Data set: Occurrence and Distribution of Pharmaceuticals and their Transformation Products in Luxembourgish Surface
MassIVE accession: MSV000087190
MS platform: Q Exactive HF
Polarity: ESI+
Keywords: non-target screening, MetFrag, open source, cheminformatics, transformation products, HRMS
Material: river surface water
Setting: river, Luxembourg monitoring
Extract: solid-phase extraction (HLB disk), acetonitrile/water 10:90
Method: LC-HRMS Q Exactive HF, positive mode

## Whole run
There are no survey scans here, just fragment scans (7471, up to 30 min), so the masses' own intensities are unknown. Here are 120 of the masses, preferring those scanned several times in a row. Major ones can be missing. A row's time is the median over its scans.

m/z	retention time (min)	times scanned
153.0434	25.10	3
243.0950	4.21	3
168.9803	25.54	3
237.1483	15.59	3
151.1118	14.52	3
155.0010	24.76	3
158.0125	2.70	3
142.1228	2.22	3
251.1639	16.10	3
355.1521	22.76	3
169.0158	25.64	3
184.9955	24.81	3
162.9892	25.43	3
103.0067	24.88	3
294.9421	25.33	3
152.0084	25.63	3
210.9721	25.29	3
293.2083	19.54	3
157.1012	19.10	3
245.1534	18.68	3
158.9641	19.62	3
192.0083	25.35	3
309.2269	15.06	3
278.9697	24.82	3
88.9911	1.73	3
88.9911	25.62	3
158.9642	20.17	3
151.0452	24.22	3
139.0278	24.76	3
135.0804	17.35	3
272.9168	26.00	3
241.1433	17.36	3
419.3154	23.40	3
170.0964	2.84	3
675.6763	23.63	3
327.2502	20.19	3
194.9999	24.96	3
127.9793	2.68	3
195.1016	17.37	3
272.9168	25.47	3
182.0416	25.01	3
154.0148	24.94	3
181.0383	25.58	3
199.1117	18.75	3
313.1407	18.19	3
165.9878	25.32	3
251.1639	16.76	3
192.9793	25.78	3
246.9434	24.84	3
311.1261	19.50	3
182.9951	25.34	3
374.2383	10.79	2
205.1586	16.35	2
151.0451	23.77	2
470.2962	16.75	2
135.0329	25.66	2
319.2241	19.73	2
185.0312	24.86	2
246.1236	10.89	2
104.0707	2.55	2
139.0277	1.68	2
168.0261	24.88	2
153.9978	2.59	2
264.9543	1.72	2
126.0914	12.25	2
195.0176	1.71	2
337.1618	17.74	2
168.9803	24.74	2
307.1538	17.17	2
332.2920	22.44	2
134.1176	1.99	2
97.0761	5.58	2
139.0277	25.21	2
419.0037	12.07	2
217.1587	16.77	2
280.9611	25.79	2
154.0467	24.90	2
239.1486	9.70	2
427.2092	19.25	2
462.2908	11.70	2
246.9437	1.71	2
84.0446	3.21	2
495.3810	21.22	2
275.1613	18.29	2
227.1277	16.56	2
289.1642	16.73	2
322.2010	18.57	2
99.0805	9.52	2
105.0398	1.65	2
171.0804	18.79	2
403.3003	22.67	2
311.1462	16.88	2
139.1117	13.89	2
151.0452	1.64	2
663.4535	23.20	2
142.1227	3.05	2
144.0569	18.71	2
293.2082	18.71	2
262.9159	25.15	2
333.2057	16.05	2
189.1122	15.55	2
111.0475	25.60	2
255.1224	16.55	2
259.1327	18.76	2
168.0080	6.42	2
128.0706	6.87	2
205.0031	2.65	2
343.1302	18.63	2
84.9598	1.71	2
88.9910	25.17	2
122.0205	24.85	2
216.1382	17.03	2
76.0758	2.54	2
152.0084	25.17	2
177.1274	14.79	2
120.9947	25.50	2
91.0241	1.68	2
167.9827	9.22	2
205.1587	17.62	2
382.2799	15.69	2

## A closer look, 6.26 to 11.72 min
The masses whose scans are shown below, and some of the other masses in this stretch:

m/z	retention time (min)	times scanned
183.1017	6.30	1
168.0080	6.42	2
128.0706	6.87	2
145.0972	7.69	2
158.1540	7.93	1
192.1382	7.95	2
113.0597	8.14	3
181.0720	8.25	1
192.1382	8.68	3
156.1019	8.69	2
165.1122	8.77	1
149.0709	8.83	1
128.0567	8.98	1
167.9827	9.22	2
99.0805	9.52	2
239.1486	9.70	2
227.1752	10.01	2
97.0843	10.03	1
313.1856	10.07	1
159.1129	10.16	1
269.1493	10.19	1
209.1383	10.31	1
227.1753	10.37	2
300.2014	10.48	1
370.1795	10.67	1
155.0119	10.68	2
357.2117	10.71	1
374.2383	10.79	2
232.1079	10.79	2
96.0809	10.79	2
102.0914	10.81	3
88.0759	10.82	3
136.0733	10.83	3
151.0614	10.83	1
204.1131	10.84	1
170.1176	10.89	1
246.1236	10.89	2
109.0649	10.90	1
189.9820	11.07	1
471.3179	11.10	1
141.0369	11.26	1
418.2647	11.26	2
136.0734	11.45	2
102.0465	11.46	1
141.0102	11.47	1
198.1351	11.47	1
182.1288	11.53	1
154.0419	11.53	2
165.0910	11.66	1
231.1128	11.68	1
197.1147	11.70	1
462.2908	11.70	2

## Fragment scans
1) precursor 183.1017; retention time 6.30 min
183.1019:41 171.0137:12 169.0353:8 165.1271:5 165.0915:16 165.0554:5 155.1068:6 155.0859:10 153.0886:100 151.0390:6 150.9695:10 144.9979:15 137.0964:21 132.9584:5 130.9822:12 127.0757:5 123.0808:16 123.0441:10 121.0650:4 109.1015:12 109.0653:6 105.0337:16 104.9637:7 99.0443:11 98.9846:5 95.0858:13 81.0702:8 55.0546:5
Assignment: Ion C10H15O3+, likely [M+H]+ of C10H14O3; structure open.

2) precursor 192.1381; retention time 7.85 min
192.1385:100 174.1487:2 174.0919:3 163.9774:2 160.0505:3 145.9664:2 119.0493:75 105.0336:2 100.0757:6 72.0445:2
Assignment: Formula candidates: C12H18NO+, score 0.70. If right, neutral C12H17NO, [M+H]+. Assuming C12H18NO+: peaks explained: 119.0493 C8H7O+, 100.0757 C5H10NO+.

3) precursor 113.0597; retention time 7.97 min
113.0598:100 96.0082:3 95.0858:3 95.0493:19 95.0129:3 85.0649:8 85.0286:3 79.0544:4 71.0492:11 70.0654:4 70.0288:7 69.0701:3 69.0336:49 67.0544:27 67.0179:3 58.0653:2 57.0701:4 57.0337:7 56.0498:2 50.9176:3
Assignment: The ion is C6H9O2+. Estimated probability 1.00.
Annotated peaks:
m/z 57.0337 C3H5O+ (loss of C3H4O)
m/z 57.0701 C4H9+ (loss of C2O2)
m/z 67.0179 C4H3O+ (loss of C2H6O)
m/z 67.0544 C5H7+ (loss of CH2O2)
m/z 69.0336 C4H5O+ (loss of C2H4O)
m/z 69.0701 C5H9+ (loss of CO2)
m/z 71.0492 C4H7O+ (loss of C2H2O)
m/z 85.0286 C4H5O2+ (loss of C2H4)
m/z 85.0649 C5H9O+ (loss of CO)
m/z 95.0493 C6H7O+ (loss of H2O)
m/z 113.0598 C6H9O2+ precursor
Possible structures for C6H10O3 [M+H-H2O]+ (probability):
(Hydroxyethyl)methacrylate, C=C(C)C(=O)OCCO: 0.14
none of these: 0.86

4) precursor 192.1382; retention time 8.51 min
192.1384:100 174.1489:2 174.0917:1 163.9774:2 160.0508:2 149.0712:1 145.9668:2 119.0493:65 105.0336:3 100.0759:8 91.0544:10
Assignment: DEET, CCN(CC)C(=O)c1cccc(C)c1 or a close isomer (C12H17NO, [M+H]+). Estimated probability 0.91.
Annotated peaks:
m/z 91.0544 C7H7+
m/z 100.0759 C5H10NO+ (loss of C7H8)
m/z 105.0336 C7H5O+ (loss of C5H13N)
m/z 119.0493 C8H7O+ (loss of C4H11N)
m/z 192.1384 C12H18NO+ precursor
Possible structures for C12H17NO [M+H]+ (probability):
DEET, CCN(CC)C(=O)c1cccc(C)c1: 0.45
none of these: 0.55

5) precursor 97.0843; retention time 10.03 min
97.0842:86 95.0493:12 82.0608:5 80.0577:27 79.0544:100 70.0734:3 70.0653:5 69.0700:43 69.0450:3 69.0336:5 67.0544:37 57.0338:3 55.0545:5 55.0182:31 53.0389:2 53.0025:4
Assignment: The ion is C6H10N+. What was isolated is the M+1 isotope of that ion. Estimated probability 0.96.

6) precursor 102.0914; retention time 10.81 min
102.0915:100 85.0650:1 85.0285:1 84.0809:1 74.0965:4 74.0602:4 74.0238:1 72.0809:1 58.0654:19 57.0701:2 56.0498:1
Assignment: The ion is C5H12NO+. Estimated probability 1.00.
Annotated peaks:
m/z 56.0498 C3H6N+ (loss of C2H6O)
m/z 57.0701 C4H9+ (loss of CH3NO)
m/z 58.0654 C3H8N+ (loss of C2H4O)
m/z 72.0809 C4H10N+ (loss of CH2O)
m/z 74.0602 C3H8NO+ (loss of C2H4)
m/z 74.0965 C4H12N+ (loss of CO)
m/z 84.0809 C5H10N+ (loss of H2O)
m/z 102.0915 C5H12NO+ precursor

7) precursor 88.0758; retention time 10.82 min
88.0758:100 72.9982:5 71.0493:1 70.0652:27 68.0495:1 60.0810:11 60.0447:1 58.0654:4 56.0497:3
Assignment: Ion C4H10NO+, likely [M+H]+ of C4H9NO; structure open. Estimated probability 0.79.
Annotated peaks:
m/z 56.0497 C3H6N+ (loss of CH4O)
m/z 58.0654 C3H8N+ (loss of CH2O)
m/z 60.0810 C3H10N+ (loss of CO)
m/z 70.0652 C4H8N+ (loss of H2O)
m/z 71.0493 C4H7O+ (loss of NH3)
m/z 88.0758 C4H10NO+ precursor
Possible structures for C4H9NO [M+H]+ (probability):
2-methylazetidin-2-ol, CC1(O)CCN1: 0.04
3-aminobut-3-en-2-ol, C=C(N)C(C)O: 0.04
1-imino-2-methylpropan-2-ol, CC(C)(O)C=N: 0.03
none of these: 0.89

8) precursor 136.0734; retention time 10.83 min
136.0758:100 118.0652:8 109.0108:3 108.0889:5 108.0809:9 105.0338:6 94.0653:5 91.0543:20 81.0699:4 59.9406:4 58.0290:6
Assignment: The ion is C8H10NO+. Estimated probability 0.92.
Annotated peaks:
m/z 58.0290 C2H4NO+ (loss of C6H6)
m/z 81.0699 C6H9+ (loss of C2HNO)
m/z 91.0543 C7H7+ (loss of CH3NO)
m/z 94.0653 C6H8N+ (loss of C2H2O)
m/z 105.0338 C7H5O+ (loss of CH5N)
m/z 108.0809 C7H10N+ (loss of CO)
m/z 118.0652 C8H8N+ (loss of H2O)
m/z 136.0758 C8H10NO+ precursor

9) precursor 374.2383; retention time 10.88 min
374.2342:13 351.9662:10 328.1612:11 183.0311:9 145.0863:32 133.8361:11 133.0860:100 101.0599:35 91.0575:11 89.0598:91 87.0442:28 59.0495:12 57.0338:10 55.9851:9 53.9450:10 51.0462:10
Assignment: Ion C15H36NO9+, likely [M+NH4]+ of C15H32O9; structure open. Estimated probability 0.95. Class: Glycerolipids.
Annotated peaks:
m/z 57.0338 C3H5O+
m/z 59.0495 C3H7O+
m/z 87.0442 C4H7O2+
m/z 89.0598 C4H9O2+
m/z 101.0599 C5H9O2+
m/z 133.0860 C6H13O3+
m/z 145.0863 C7H13O3+
Possible structures for C15H32O9 [M+NH4]+ (probability):
1,3-bis[2-[2-(2-hydroxyethoxy)ethoxy]ethoxy]propan-2-ol, OCCOCCOCCOCC(O)COCCOCCOCCO: 0.32
OCCOCCOCC(COCCOCCO)OCCOCCO: 0.07
OCCOCCOCCOCCOCCOCCOCC(O)CO: 0.04
none of these: 0.57

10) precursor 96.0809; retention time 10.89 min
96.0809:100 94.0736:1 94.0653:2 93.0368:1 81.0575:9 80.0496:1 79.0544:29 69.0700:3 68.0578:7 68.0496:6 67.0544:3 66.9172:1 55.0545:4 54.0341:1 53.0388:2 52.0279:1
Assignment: The ion is C6H10N+. Estimated probability 1.00.
Annotated peaks:
m/z 53.0388 C4H5+ (loss of C2H5N)
m/z 54.0341 C3H4N+ (loss of C3H6)
m/z 55.0545 C4H7+ (loss of C2H3N)
m/z 67.0544 C5H7+ (loss of CH3N)
m/z 68.0496 C4H6N+ (loss of C2H4)
m/z 69.0700 C5H9+ (loss of HCN)
m/z 79.0544 C6H7+ (loss of NH3)
m/z 80.0496 C5H6N+ (loss of CH4)

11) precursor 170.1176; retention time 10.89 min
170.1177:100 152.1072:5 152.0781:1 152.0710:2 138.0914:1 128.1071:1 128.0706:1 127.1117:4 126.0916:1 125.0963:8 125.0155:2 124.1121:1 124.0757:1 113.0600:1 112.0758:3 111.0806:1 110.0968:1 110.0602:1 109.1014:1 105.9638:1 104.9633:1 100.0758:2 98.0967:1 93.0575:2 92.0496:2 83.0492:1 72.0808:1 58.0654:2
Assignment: The ion is C9H16NO2+. Estimated probability 0.99.
Annotated peaks:
m/z 58.0654 C3H8N+
m/z 72.0808 C4H10N+ (loss of C5H6O2)
m/z 83.0492 C5H7O+ (loss of C4H9NO)
m/z 92.0496 C6H6N+
m/z 93.0575 C6H7N+•
m/z 98.0967 C6H12N+ (loss of C3H4O2)
m/z 100.0758 C5H10NO+ (loss of C4H6O)
m/z 109.1014 C8H13+ (loss of CH3NO2)
m/z 110.0602 C6H8NO+ (loss of C3H8O)
m/z 110.0968 C7H12N+ (loss of C2H4O2)
m/z 111.0806 C7H11O+ (loss of C2H5NO)
m/z 112.0758 C6H10NO+ (loss of C3H6O)
m/z 113.0600 C6H9O2+ (loss of C3H7N)
m/z 124.0757 C7H10NO+ (loss of C2H6O)
m/z 124.1121 C8H14N+ (loss of CH2O2)
m/z 125.0963 C8H13O+ (loss of CH3NO)
m/z 126.0916 C7H12NO+ (loss of C2H4O)
m/z 127.1117 C8H15O+ (loss of HNCO)
m/z 128.0706 C6H10NO2+ (loss of C3H6)
m/z 128.1071 C7H14NO+ (loss of C2H2O)
m/z 138.0914 C8H12NO+ (loss of CH4O)
m/z 152.1072 C9H14NO+ (loss of H2O)
m/z 170.1177 C9H16NO2+ precursor

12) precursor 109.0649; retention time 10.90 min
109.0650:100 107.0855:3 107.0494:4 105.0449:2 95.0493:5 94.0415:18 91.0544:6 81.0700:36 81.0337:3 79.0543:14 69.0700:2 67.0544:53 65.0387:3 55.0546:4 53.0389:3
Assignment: Ion C7H9O+, likely [M+H]+ of C7H8O; structure open. Estimated probability 0.99.
Annotated peaks:
m/z 53.0389 C4H5+ (loss of C3H4O)
m/z 55.0546 C4H7+ (loss of C3H2O)
m/z 65.0387 C5H5+ (loss of C2H4O)
m/z 67.0544 C5H7+ (loss of C2H2O)
m/z 79.0543 C6H7+ (loss of CH2O)
m/z 81.0337 C5H5O+ (loss of C2H4)
m/z 81.0700 C6H9+ (loss of CO)
m/z 91.0544 C7H7+ (loss of H2O)
m/z 94.0415 C6H6O+•
m/z 95.0493 C6H7O+ (loss of CH2)
m/z 109.0650 C7H9O+ precursor

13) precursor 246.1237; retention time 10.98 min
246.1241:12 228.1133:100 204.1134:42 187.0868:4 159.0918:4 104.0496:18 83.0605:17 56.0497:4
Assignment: Putatively 4-Acetamidoantipyrine (C13H15N3O2, [M+H]+): CC(=O)Nc1c(C)n(C)n(-c2ccccc2)c1=O No standard was run, so an isomer is possible. Belongs to Azoles.
Annotated peaks:
m/z 56.0497 C3H6N+
m/z 83.0605 C4H7N2+
m/z 104.0496 C7H6N+
m/z 159.0918 C10H11N2+ (loss of C3H5NO2)
m/z 187.0868 C11H11N2O+ (*c1c(C)n(C)n(-c2ccccc2)c1=O)
m/z 204.1134 C11H14N3O+ (loss of C2H2O)
m/z 228.1133 C13H14N3O+ (loss of H2O)
m/z 246.1241 C13H16N3O2+ precursor

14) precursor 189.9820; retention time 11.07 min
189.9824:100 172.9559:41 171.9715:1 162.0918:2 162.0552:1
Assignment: The ion is C7H6Cl2NO+. Estimated probability 1.00. Class: Benzene and substituted derivatives.
Annotated peaks:
m/z 172.9559 C7H3Cl2O+ (loss of NH3)
m/z 189.9824 C7H6Cl2NO+ precursor

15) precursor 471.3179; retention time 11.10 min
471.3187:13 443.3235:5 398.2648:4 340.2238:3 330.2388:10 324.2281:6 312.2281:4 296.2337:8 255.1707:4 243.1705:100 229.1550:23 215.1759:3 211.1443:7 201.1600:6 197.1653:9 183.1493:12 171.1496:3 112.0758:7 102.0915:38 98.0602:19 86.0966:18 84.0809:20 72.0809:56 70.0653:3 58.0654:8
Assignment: Ion C23H43N4O6+, likely [M+H]+ of C23H42N4O6; structure open. Estimated probability 0.97.
Annotated peaks:
m/z 58.0654 C3H8N+
m/z 72.0809 C4H10N+
m/z 84.0809 C5H10N+
m/z 86.0966 C5H12N+
m/z 98.0602 C5H8NO+
m/z 102.0915 C5H12NO+
m/z 112.0758 C6H10NO+
m/z 183.1493 C10H19N2O+
m/z 197.1653 C11H21N2O+
m/z 201.1600 C10H21N2O2+
m/z 211.1443 C11H19N2O2+
m/z 229.1550 C11H21N2O3+
m/z 243.1705 C12H23N2O3+
m/z 255.1707 C13H23N2O3+
m/z 296.2337 C16H30N3O2+
m/z 324.2281 C17H30N3O3+
m/z 330.2388 C16H32N3O4+
m/z 398.2648 C20H36N3O5+ (loss of C3H7NO)
m/z 443.3235 C22H43N4O5+ (loss of CO)
m/z 471.3187 C23H43N4O6+ precursor

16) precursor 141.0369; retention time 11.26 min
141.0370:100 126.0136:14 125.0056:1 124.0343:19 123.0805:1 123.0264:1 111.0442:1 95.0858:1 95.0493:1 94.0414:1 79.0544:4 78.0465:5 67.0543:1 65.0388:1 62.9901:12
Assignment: The ion is C7H9OS+. Estimated probability 1.00.
Annotated peaks:
m/z 62.9901 CH3OS+ (loss of C6H6)
m/z 78.0465 C6H6+•
m/z 79.0544 C6H7+ (loss of CH2OS)
m/z 95.0493 C6H7O+ (loss of CH2S)
m/z 124.0343 C7H8S+•
m/z 125.0056 C6H5OS+ (loss of CH4)
m/z 126.0136 C6H6OS+•
m/z 141.0370 C7H9OS+ precursor

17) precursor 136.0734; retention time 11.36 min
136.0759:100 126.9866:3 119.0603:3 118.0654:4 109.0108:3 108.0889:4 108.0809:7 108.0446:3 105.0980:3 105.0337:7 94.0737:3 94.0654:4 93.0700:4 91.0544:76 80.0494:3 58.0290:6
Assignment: Fragments with one fitting formula: 58.0290 C2H4NO+.

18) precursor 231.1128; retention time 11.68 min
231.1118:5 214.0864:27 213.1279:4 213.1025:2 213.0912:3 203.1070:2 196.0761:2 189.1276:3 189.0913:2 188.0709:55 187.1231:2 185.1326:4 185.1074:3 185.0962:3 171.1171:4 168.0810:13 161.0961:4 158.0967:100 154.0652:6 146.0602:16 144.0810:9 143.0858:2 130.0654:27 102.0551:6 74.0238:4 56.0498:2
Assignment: Putatively Tetrahydroharman-3-carboxylic acid (C13H14N2O2, [M+H]+): CC1NC(C(=O)O)Cc2c1[nH]c1ccccc21. Belongs to Alkaloids and derivatives > Harmala alkaloids.
Annotated peaks:
m/z 56.0498 C3H6N+
m/z 74.0238 C2H4NO2+
m/z 102.0551 C4H8NO2+
m/z 130.0654 C9H8N+ indolylmethyl (quinolinium)
m/z 144.0810 C10H10N+ (loss of C3H5NO2)
m/z 146.0602 C9H8NO+ (loss of C4H7NO)
m/z 154.0652 C11H8N+ (loss of C2H7NO2)
m/z 158.0967 C11H12N+ (loss of C2H3NO2)
m/z 168.0810 C12H10N+ (loss of CH5NO2)
m/z 185.1074 C12H13N2+ (loss of CH2O2)
m/z 187.1231 C12H15N2+ (loss of CO2)
m/z 188.0709 C11H10NO2+ (loss of C2H5N)
m/z 196.0761 C13H10NO+ (loss of H2O + NH3)
m/z 214.0864 C13H12NO2+ (loss of NH3)
m/z 231.1118 C13H15N2O2+ precursor

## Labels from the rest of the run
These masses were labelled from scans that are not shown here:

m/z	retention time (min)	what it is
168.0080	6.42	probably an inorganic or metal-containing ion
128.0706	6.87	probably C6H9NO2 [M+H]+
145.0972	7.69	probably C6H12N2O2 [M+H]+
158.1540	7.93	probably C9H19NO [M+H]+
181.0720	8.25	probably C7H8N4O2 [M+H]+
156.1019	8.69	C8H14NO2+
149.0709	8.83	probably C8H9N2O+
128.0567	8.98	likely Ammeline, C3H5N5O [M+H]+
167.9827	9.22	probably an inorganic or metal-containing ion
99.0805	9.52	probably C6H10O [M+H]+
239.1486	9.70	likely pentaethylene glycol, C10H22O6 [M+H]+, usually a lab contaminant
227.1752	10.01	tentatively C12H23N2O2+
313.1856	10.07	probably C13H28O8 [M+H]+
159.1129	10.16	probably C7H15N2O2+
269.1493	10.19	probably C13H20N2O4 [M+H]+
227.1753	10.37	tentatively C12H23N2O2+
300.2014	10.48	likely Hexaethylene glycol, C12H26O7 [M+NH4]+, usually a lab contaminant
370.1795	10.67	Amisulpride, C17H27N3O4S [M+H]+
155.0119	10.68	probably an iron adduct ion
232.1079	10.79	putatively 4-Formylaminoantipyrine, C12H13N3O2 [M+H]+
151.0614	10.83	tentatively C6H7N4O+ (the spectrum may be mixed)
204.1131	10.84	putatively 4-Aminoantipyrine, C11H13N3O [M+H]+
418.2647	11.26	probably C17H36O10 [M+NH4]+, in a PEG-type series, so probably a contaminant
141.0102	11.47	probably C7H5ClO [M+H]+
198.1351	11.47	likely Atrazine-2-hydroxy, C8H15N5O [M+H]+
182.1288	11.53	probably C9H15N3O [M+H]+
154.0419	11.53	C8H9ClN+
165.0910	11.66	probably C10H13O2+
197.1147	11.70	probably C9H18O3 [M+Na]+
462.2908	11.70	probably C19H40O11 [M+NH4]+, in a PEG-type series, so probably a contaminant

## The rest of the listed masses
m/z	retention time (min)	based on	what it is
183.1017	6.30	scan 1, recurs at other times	probably C10H14O3 [M+H]+ (perhaps background, or a peak's tail)
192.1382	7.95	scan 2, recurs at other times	unlabelled (perhaps background, or a peak's tail)
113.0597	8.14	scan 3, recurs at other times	C6H9O2+ (perhaps background, or a peak's tail)
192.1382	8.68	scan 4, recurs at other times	DEET or an isomer, C12H17NO [M+H]+ (perhaps background, or a peak's tail)
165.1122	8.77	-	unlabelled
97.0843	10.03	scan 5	perhaps an isotope peak of C6H10N+
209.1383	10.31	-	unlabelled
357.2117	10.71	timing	probably [M+H]+ of the molecule that gives 374.2383 (C15H32O9), in a PEG-type series, so probably a contaminant
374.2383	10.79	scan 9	probably C15H32O9 [M+NH4]+, in a PEG-type series, so probably a contaminant
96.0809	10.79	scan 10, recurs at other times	C6H10N+ (perhaps background, or a peak's tail)
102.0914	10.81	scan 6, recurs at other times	C5H12NO+ (perhaps background, or a peak's tail)
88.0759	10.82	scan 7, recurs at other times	probably C4H9NO [M+H]+ (perhaps background, or a peak's tail)
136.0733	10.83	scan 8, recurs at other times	C8H10NO+ (perhaps background, or a peak's tail)
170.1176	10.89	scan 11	C9H16NO2+
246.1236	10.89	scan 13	putatively 4-Acetamidoantipyrine, C13H15N3O2 [M+H]+
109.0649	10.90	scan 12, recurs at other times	probably C7H8O [M+H]+ (perhaps background, or a peak's tail)
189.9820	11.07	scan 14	C7H6Cl2NO+
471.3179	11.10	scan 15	probably C23H42N4O6 [M+H]+
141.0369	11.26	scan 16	C7H9OS+
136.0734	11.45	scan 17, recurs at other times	unlabelled (perhaps background, or a peak's tail)
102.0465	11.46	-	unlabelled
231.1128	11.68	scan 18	putatively Tetrahydroharman-3-carboxylic acid, C13H14N2O2 [M+H]+

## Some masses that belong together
- At 10.79 min, 2 masses probably come from one molecule, C15H32O9, in a PEG-type series, so probably a contaminant: 374.2383 [M+NH4]+ and 357.2117 [M+H]+.